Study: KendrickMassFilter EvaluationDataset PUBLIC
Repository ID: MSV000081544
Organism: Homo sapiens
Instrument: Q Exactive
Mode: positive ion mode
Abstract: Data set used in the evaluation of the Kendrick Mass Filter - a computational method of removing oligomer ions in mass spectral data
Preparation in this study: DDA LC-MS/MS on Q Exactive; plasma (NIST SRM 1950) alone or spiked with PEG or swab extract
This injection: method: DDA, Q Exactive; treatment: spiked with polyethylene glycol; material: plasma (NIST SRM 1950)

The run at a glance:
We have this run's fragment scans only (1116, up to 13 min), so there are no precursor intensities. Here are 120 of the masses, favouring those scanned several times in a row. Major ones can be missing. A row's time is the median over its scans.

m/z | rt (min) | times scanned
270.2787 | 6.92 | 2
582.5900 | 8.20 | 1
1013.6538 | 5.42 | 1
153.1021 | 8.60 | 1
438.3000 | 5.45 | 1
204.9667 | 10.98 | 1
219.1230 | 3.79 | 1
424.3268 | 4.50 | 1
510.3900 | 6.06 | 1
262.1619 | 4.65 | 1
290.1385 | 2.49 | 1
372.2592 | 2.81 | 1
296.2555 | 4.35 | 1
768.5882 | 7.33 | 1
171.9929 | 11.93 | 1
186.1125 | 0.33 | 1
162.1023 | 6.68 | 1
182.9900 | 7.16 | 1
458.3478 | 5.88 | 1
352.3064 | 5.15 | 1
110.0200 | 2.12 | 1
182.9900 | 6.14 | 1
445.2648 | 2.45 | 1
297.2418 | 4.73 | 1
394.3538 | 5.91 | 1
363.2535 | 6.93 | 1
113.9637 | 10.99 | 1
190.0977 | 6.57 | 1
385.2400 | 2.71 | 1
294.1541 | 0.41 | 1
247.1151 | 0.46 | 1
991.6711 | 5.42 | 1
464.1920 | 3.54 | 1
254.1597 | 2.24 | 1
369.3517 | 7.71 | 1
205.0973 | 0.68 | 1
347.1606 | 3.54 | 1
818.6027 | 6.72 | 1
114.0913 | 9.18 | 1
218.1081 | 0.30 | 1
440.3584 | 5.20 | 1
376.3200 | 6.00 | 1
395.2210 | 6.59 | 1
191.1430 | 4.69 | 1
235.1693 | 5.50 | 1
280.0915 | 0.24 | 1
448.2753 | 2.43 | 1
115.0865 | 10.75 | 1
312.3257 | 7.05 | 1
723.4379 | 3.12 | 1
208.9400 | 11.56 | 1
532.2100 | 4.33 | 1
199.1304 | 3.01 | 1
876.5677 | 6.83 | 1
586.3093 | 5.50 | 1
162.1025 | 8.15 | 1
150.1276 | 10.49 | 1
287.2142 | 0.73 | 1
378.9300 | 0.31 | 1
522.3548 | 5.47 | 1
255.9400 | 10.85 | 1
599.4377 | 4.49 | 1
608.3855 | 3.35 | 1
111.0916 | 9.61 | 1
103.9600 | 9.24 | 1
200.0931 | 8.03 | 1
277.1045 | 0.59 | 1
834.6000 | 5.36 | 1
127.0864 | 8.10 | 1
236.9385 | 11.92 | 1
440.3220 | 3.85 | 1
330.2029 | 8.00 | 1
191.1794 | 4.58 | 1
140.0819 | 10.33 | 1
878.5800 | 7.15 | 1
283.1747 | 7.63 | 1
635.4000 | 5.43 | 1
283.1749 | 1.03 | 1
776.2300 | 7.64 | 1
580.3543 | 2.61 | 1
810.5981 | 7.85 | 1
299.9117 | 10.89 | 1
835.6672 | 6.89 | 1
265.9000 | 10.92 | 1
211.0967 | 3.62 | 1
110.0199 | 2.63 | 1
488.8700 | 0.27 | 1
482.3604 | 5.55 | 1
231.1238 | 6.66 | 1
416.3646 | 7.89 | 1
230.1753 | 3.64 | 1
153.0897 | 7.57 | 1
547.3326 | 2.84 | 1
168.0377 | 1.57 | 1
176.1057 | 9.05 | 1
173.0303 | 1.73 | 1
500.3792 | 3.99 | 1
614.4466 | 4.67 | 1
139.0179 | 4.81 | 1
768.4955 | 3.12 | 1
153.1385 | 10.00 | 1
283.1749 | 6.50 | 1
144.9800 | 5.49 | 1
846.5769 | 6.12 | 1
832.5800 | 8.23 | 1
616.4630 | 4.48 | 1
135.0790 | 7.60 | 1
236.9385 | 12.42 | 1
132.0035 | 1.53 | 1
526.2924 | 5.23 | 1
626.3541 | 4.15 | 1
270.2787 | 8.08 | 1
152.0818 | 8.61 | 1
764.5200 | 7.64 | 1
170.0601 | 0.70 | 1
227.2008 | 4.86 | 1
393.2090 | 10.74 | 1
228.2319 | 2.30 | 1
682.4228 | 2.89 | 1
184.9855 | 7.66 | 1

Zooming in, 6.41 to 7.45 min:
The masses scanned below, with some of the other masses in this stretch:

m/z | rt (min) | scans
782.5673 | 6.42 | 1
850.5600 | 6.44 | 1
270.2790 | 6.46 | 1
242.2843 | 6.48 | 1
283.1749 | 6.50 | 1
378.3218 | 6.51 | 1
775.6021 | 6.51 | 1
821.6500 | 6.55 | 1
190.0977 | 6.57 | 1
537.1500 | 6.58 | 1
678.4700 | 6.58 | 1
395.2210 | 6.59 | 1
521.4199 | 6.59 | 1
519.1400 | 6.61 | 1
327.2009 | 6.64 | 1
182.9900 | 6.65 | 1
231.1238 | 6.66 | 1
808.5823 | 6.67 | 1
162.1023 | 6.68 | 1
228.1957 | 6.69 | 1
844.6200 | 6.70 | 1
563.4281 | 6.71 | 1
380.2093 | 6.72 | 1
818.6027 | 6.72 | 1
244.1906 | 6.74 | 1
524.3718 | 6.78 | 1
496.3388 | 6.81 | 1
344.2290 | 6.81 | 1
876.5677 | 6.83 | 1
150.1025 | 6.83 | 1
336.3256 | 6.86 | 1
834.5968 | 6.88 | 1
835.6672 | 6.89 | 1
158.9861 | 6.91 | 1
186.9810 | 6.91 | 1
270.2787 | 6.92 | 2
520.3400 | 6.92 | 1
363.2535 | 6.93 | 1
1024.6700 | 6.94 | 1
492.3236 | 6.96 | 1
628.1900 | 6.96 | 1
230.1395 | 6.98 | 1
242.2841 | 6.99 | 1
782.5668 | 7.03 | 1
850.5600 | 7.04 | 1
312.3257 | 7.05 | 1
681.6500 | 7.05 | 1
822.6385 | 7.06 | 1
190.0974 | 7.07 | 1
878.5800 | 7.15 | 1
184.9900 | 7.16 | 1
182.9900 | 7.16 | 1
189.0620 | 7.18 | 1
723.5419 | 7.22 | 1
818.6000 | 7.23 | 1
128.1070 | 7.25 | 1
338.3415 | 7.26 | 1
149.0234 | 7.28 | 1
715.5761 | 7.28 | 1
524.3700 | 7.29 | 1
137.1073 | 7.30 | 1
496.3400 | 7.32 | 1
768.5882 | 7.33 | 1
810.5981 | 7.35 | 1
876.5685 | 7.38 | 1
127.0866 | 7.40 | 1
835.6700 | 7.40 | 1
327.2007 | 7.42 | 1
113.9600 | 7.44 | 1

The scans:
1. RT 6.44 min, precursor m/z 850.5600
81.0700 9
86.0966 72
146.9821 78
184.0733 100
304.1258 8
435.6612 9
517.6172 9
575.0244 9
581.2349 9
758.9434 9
Small ions: 86.0966 C5H12N+, 81.0700 C6H9+.

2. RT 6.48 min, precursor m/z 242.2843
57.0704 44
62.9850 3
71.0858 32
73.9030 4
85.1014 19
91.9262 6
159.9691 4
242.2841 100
Ion formula C16H36N+; adduct and structure open. Class: Organonitrogen compounds.
Annotated peaks: m/z 242.2841 C16H36N+ precursor; m/z 85.1014 C6H13+ (loss of C10H23N); m/z 71.0858 C5H11+ (loss of C11H25N); m/z 57.0704 C4H9+ (loss of C12H27N)

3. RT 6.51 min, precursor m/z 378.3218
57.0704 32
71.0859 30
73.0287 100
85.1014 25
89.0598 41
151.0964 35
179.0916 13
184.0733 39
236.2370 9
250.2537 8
Small ions: 89.0598 C4H9O2+, 85.1014 C6H13+, 73.0287 C3H5O2+, 71.0859 C5H11+, 57.0704 C4H9+. Often a marker: 89.0598 (polyethylene glycol unit); isomers are possible.

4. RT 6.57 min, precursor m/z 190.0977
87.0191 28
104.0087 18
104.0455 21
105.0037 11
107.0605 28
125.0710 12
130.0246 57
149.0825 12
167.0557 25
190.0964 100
Ion formula probably C10H12N3O+. The call may need more than this one scan.

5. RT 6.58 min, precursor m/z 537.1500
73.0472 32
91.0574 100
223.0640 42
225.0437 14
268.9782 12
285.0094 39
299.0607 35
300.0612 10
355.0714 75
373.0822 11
Likely siloxane background ion.

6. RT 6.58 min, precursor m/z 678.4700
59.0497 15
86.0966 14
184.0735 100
Ion formula C35H69NO9P+; adduct and structure open.
Annotated peaks: m/z 184.0735 C5H15NO4P+; m/z 86.0966 C5H12N+; m/z 59.0497 C3H7O+

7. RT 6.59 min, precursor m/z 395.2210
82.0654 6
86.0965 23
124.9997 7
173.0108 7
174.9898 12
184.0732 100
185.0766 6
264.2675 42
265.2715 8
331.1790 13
Small ions: 86.0965 C5H12N+, 82.0654 C5H8N+.

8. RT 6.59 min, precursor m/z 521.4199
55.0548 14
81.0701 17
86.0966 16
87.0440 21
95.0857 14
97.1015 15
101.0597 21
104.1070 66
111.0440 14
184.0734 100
Small ions: 111.0440 C6H7O2+, 104.1070 C5H14NO+, 101.0597 C5H9O2+, 97.1015 C7H13+, 95.0857 C7H11+, 87.0440 C4H7O2+, 86.0966 C5H12N+, 81.0701 C6H9+, 55.0548 C4H7+. Often a marker: 104.1070 (choline); isomers are possible.

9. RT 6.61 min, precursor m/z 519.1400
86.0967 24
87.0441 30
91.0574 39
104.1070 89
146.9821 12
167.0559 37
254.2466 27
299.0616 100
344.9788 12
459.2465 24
Small ions: 104.1070 C5H14NO+, 87.0441 C4H7O2+, 86.0967 C5H12N+. Often a marker: 104.1070 (choline); isomers are possible.

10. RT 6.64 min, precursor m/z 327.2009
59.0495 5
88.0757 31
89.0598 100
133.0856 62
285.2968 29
[M+H]+ of C14H30O8: heptaethylene glycol, OCCOCCOCCOCCOCCOCCOCCO.
Annotated peaks: m/z 133.0856 C6H13O3+ (*CCOCCOCCO); m/z 89.0598 C4H9O2+ (*CCOCCO); m/z 59.0495 C3H7O+
Chance of each structure for C14H30O8 [M+H]+: heptaethylene glycol, OCCOCCOCCOCCOCCOCCOCCO, p=94%; something else, p=6%

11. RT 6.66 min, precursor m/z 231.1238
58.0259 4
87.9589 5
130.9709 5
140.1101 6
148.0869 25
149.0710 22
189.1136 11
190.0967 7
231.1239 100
Likely formula C12H14N4O ([M+H]+, ion C12H15N4O+).
Annotated peaks: m/z 231.1239 C12H15N4O+ precursor; m/z 190.0967 C10H12N3O+ (loss of C2H3N); m/z 189.1136 C10H13N4+ (loss of C2H2O); m/z 149.0710 C8H9N2O+ (loss of C4H6N2); m/z 148.0869 C8H10N3+ (loss of C4H5NO)

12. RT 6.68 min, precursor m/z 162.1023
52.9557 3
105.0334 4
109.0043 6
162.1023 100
Ion formula probably C9H12N3+.

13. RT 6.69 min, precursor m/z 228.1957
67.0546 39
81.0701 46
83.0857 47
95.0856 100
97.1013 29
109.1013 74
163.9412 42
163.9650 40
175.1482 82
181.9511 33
Ion formula C13H26NO2+; adduct and structure open.
Annotated peaks: m/z 175.1482 C13H19+ (loss of 2 H2O + NH3); m/z 109.1013 C8H13+ (loss of C5H13NO2); m/z 97.1013 C7H13+ (loss of C6H13NO2); m/z 95.0856 C7H11+ (loss of C6H15NO2); m/z 83.0857 C6H11+ (loss of C7H15NO2); m/z 81.0701 C6H9+ (loss of C7H17NO2); m/z 67.0546 C5H7+ (loss of C8H19NO2)

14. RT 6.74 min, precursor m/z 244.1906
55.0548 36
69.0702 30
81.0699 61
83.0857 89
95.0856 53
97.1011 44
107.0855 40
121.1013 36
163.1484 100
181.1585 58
Likely formula C13H25NO3 ([M+H]+, ion C13H26NO3+).
Annotated peaks: m/z 181.1585 C12H21O+ (loss of CH5NO2); m/z 163.1484 C12H19+; m/z 121.1013 C9H13+; m/z 107.0855 C8H11+; m/z 97.1011 C7H13+ (loss of C6H13NO3); m/z 95.0856 C7H11+ (loss of C6H15NO3); m/z 83.0857 C6H11+ (loss of C7H15NO3); m/z 81.0699 C6H9+ (loss of C7H17NO3); m/z 69.0702 C5H9+ (loss of C8H17NO3); m/z 55.0548 C4H7+ (loss of C9H19NO3)
Chance of each structure for C13H25NO3 [M+H]+: 13-amino-13-oxotridecanoic acid, NC(=O)CCCCCCCCCCCC(=O)O (in silico), p=13%; something else, p=87%

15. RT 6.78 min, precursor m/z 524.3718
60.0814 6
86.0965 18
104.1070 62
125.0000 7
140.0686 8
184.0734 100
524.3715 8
LPC 18:0, C26H54NO7P, [M+H]+; lysophosphatidylcholine by its class-specific fragments.
Annotated peaks: m/z 524.3715 C26H55NO7P+ precursor; m/z 184.0734 C5H15NO4P+; m/z 125.0000 C2H6O4P+; m/z 104.1070 C5H14NO+; m/z 86.0965 C5H12N+; m/z 60.0814 C3H10N+

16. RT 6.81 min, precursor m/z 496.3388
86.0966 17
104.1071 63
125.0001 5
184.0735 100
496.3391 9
LPC 16:0, C24H50NO7P, [M+H]+; lysophosphatidylcholine by its class-specific fragments.
Annotated peaks: m/z 496.3391 C24H51NO7P+ precursor; m/z 184.0735 C5H15NO4P+; m/z 125.0001 C2H6O4P+; m/z 104.1071 C5H14NO+; m/z 86.0966 C5H12N+

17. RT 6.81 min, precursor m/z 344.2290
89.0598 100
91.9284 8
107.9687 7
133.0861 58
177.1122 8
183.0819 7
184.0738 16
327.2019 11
heptaethylene glycol, OCCOCCOCCOCCOCCOCCOCCO or a close isomer (C14H30O8, [M+NH4]+).
Annotated peaks: m/z 327.2019 C14H31O8+ (loss of NH3); m/z 177.1122 C8H17O4+; m/z 133.0861 C6H13O3+; m/z 89.0598 C4H9O2+
Chance of each structure for C14H30O8 [M+NH4]+: heptaethylene glycol, OCCOCCOCCOCCOCCOCCOCCO, p=47%; something else, p=53%

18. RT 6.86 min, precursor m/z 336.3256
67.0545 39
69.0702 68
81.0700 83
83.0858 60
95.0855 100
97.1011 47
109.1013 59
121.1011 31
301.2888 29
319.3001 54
Ion formula C22H42NO+; adduct and structure open.
Annotated peaks: m/z 319.3001 C22H39O+ (loss of NH3); m/z 301.2888 C22H37+ (loss of H2O + NH3); m/z 121.1011 C9H13+; m/z 109.1013 C8H13+; m/z 97.1011 C7H13+; m/z 95.0855 C7H11+; m/z 83.0858 C6H11+; m/z 81.0700 C6H9+; m/z 69.0702 C5H9+; m/z 67.0545 C5H7+

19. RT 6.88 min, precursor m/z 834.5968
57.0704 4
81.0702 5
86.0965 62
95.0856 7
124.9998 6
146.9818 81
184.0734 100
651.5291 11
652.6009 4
Ion formula C46H86NNaO8P+; adduct and structure open. Class: Glycerophospholipids.
Annotated peaks: m/z 146.9818 C2H5NaO4P+; m/z 95.0856 C7H11+; m/z 86.0965 C5H12N+; m/z 81.0702 C6H9+; m/z 57.0704 C4H9+

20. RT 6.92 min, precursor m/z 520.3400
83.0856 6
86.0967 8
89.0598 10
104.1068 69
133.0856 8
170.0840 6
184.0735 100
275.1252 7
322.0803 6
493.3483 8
Level 3: LPC 18:2 | C26H50NO7P | [M+H]+.
Annotated peaks: m/z 275.1252 C9H24O7P+; m/z 184.0735 C5H15NO4P+; m/z 104.1068 C5H14NO+; m/z 86.0967 C5H12N+; m/z 83.0856 C6H11+

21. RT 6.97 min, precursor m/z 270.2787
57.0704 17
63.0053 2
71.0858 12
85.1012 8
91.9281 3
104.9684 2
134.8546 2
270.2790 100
Ion formula C17H36NO+; adduct and structure open.
Annotated peaks: m/z 270.2790 C17H36NO+ precursor; m/z 85.1012 C6H13+ (loss of C11H23NO); m/z 71.0858 C5H11+ (loss of C12H25NO); m/z 57.0704 C4H9+

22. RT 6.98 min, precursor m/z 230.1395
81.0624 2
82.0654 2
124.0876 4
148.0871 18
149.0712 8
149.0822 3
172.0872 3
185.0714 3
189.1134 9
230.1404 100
Ion formula C12H16N5+; adduct and structure open.
Annotated peaks: m/z 230.1404 C12H16N5+ precursor; m/z 189.1134 C10H13N4+ (loss of C2H3N); m/z 172.0872 C10H10N3+ (loss of C2H6N2); m/z 149.0822 C7H9N4+ (loss of C5H7N); m/z 148.0871 C8H10N3+ (loss of C4H6N2); m/z 124.0876 C6H10N3+ (loss of C6H6N2); m/z 82.0654 C5H8N+ (loss of C7H8N4)

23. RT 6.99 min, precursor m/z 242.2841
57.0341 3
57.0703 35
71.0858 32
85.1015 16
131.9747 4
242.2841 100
Ion formula C16H36N+; adduct and structure open.
Annotated peaks: m/z 242.2841 C16H36N+ precursor; m/z 85.1015 C6H13+ (loss of C10H23N); m/z 71.0858 C5H11+ (loss of C11H25N); m/z 57.0703 C4H9+ (loss of C12H27N)

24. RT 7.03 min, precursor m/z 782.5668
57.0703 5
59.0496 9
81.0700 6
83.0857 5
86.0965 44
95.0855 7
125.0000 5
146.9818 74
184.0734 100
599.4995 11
Ion formula C42H82NNaO8P+; adduct and structure open.
Annotated peaks: m/z 599.4995 C37H68NaO4+ (loss of C5H14NO4P); m/z 146.9818 C2H5NaO4P+; m/z 95.0855 C7H11+; m/z 86.0965 C5H12N+; m/z 83.0857 C6H11+; m/z 81.0700 C6H9+; m/z 59.0496 C3H7O+; m/z 57.0703 C4H9+

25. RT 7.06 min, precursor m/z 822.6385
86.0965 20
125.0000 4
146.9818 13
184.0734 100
Probably PC O-40:5, C48H88NO7P, as [M+H]+.
Annotated peaks: m/z 184.0734 C5H15NO4P+; m/z 125.0000 C2H6O4P+; m/z 86.0965 C5H12N+

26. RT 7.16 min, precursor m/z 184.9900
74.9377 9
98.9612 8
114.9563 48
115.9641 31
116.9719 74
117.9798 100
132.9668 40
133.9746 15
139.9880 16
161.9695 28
Likely inorganic or metal-containing ion.

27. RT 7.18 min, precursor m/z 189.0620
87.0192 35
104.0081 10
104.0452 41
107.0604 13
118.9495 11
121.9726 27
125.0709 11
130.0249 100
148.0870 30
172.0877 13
Likely formula C5H8N4O4 ([M+H]+, ion C5H9N4O4+).
Annotated peaks: m/z 130.0249 C3H4N3O3+ (loss of C2H5NO); m/z 87.0192 C2H3N2O2+ (loss of C3H6N2O2)

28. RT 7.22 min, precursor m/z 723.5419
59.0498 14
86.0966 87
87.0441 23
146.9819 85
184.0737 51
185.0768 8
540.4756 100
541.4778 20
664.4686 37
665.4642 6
Likely formula C39H77N2O6P ([M+Na]+, ion C39H77N2NaO6P+).
Annotated peaks: m/z 665.4642 C35H67N2NaO6P+ (loss of C4H10); m/z 664.4686 C36H68NNaO6P+ (loss of C3H9N); m/z 540.4756 C34H63NNaO2+ (loss of C5H14NO4P); m/z 146.9819 C2H5NaO4P+; m/z 87.0441 C4H7O2+; m/z 86.0966 C5H12N+; m/z 59.0498 C3H7O+

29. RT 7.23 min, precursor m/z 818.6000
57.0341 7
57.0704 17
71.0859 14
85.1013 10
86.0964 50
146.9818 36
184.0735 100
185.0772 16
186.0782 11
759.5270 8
Small ions: 86.0964 C5H12N+, 85.1013 C6H13+, 71.0859 C5H11+, 57.0704 C4H9+, 57.0341 C3H5O+.

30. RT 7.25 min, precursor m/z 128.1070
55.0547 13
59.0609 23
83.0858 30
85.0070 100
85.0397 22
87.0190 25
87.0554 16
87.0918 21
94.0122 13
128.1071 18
Ion formula C7H14NO+; adduct and structure open. Much of the strong signal is not assigned to this ion.

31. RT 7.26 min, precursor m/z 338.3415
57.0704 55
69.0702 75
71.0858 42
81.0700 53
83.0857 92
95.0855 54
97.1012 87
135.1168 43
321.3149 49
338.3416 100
Likely formula C22H43NO ([M+H]+, ion C22H44NO+).
Annotated peaks: m/z 338.3416 C22H44NO+ precursor; m/z 321.3149 C22H41O+ (loss of NH3); m/z 135.1168 C10H15+; m/z 97.1012 C7H13+; m/z 95.0855 C7H11+; m/z 83.0857 C6H11+; m/z 81.0700 C6H9+; m/z 71.0858 C5H11+; m/z 69.0702 C5H9+; m/z 57.0704 C4H9+

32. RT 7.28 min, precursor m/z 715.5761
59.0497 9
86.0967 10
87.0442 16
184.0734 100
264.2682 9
Fragments are those of a sphingomyelin. Mass fits SM 35:2;O2, C40H79N2O6P, as [M+H]+.
Annotated peaks: m/z 264.2682 C18H34N+; m/z 184.0734 C5H15NO4P+; m/z 87.0442 C4H7O2+; m/z 86.0967 C5H12N+; m/z 59.0497 C3H7O+

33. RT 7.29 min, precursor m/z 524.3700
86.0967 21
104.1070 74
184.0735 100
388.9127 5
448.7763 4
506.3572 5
Fragments are those of a lysophosphatidylcholine. Mass fits LPC 18:0, C26H54NO7P, as [M+H]+.
Annotated peaks: m/z 184.0735 C5H15NO4P+; m/z 104.1070 C5H14NO+; m/z 86.0967 C5H12N+

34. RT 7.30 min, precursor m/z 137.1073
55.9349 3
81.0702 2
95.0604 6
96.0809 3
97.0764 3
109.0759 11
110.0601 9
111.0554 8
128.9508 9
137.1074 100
Likely formula C8H12N2 ([M+H]+, ion C8H13N2+).

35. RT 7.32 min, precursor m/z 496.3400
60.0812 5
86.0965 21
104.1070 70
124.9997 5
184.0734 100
lysophosphatidylcholine; LPC 16:0; C24H50NO7P; [M+H]+.
Annotated peaks: m/z 184.0734 C5H15NO4P+; m/z 124.9997 C2H6O4P+; m/z 104.1070 C5H14NO+; m/z 86.0965 C5H12N+; m/z 60.0812 C3H10N+

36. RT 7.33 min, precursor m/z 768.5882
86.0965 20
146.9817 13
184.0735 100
Ion formula probably C44H83NO7P+.
Annotated peaks: m/z 184.0735 C5H15NO4P+; m/z 86.0965 C5H12N+

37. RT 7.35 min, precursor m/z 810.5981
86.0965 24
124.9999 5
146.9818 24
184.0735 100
Likely formula C46H84NO8P ([M+H]+, ion C46H85NO8P+). Class: Glycerophospholipids.
Annotated peaks: m/z 184.0735 C5H15NO4P+; m/z 124.9999 C2H6O4P+; m/z 86.0965 C5H12N+

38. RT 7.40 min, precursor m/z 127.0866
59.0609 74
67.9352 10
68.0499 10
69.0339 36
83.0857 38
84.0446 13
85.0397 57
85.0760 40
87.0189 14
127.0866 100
Ion formula C6H11N2O+; adduct and structure open.
Annotated peaks: m/z 127.0866 C6H11N2O+ precursor; m/z 85.0760 C4H9N2+ (loss of C2H2O); m/z 85.0397 C3H5N2O+ (loss of C3H6); m/z 84.0446 C4H6NO+ (loss of C2H5N); m/z 69.0339 C4H5O+ (loss of C2H6N2); m/z 68.0499 C4H6N+ (loss of C2H5NO); m/z 59.0609 C2H7N2+ (loss of C4H4O)

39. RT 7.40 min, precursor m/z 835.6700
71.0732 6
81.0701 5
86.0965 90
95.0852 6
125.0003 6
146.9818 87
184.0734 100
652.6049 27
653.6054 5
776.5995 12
Ion formula C47H93N2NaO6P+; adduct and structure open. Class: Sphingolipids.
Annotated peaks: m/z 146.9818 C2H5NaO4P+; m/z 95.0852 C7H11+; m/z 86.0965 C5H12N+; m/z 81.0701 C6H9+

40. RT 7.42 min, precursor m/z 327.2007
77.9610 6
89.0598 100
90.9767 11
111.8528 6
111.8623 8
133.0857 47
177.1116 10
heptaethylene glycol, OCCOCCOCCOCCOCCOCCOCCO or a close isomer (C14H30O8, [M+H]+).
Annotated peaks: m/z 177.1116 C8H17O4+ (loss of C6H14O4); m/z 133.0857 C6H13O3+ (loss of C8H18O5); m/z 89.0598 C4H9O2+
Chance of each structure for C14H30O8 [M+H]+: heptaethylene glycol, OCCOCCOCCOCCOCCOCCOCCO, p=48%; something else, p=52%

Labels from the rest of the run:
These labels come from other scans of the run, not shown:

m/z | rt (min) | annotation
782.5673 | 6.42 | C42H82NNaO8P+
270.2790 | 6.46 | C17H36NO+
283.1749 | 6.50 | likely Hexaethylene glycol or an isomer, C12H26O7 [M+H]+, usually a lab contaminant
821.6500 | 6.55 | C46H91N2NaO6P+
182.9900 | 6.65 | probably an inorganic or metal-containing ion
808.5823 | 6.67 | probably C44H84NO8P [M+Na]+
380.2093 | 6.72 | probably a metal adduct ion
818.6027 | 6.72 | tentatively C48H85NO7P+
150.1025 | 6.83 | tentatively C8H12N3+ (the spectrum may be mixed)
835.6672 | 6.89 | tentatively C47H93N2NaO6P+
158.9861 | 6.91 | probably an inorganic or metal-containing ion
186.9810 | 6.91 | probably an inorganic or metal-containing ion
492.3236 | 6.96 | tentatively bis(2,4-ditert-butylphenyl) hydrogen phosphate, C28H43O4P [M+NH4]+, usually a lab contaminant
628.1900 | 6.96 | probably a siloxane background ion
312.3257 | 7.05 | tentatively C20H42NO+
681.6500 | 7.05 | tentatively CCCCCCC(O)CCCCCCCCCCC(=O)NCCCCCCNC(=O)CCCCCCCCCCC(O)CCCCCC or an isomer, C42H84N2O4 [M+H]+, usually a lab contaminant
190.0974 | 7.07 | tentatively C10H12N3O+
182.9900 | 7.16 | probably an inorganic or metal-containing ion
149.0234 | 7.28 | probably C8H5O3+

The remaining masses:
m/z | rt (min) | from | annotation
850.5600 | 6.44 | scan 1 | unknown
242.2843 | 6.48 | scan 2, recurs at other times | C16H36N+ (perhaps background, or a peak's tail)
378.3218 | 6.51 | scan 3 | unknown
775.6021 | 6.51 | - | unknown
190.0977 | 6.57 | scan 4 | tentatively C10H12N3O+
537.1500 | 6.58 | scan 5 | probably a siloxane background ion
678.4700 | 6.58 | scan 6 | C35H69NO9P+
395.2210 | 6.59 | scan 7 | unknown
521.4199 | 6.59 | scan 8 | unknown
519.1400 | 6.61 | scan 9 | unknown
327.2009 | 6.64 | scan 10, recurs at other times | heptaethylene glycol, C14H30O8 [M+H]+, usually a lab contaminant (perhaps background, or a peak's tail)
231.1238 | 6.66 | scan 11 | probably C12H14N4O [M+H]+
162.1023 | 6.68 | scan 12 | tentatively C9H12N3+
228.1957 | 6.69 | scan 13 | C13H26NO2+
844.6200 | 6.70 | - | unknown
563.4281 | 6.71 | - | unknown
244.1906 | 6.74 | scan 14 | probably C13H25NO3 [M+H]+
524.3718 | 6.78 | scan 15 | LPC 18:0, C26H54NO7P [M+H]+
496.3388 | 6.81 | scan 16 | LPC 16:0, C24H50NO7P [M+H]+
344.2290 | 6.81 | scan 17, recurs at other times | heptaethylene glycol or an isomer, C14H30O8 [M+NH4]+, usually a lab contaminant (perhaps background, or a peak's tail)
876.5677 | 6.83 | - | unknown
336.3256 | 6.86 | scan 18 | C22H42NO+
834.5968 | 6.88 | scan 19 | C46H86NNaO8P+
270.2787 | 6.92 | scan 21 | C17H36NO+
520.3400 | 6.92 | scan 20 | LPC 18:2, C26H50NO7P [M+H]+
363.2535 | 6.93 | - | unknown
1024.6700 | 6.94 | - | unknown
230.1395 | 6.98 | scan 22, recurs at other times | C12H16N5+ (perhaps background, or a peak's tail)
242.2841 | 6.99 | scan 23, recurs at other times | C16H36N+ (perhaps background, or a peak's tail)
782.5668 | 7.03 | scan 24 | C42H82NNaO8P+
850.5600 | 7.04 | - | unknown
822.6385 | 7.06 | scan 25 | likely PC O-40:5, C48H88NO7P [M+H]+
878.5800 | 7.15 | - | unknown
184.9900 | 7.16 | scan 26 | probably an inorganic or metal-containing ion
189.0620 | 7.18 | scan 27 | probably C5H8N4O4 [M+H]+
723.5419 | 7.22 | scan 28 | probably C39H77N2O6P [M+Na]+
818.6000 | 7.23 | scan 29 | unknown
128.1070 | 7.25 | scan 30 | probably C7H14NO+ (the spectrum may be mixed)
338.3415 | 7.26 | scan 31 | probably C22H43NO [M+H]+
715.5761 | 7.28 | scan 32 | SM 35:2;O2, C40H79N2O6P [M+H]+
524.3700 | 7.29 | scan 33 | LPC 18:0, C26H54NO7P [M+H]+
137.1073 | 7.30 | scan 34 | probably C8H12N2 [M+H]+
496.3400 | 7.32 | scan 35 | LPC 16:0, C24H50NO7P [M+H]+
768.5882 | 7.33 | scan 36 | tentatively C44H83NO7P+
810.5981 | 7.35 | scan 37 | probably C46H84NO8P [M+H]+
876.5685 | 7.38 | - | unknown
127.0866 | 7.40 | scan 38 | C6H11N2O+
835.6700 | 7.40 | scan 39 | C47H93N2NaO6P+
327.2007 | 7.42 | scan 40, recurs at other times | heptaethylene glycol or an isomer, C14H30O8 [M+H]+, usually a lab contaminant (perhaps background, or a peak's tail)
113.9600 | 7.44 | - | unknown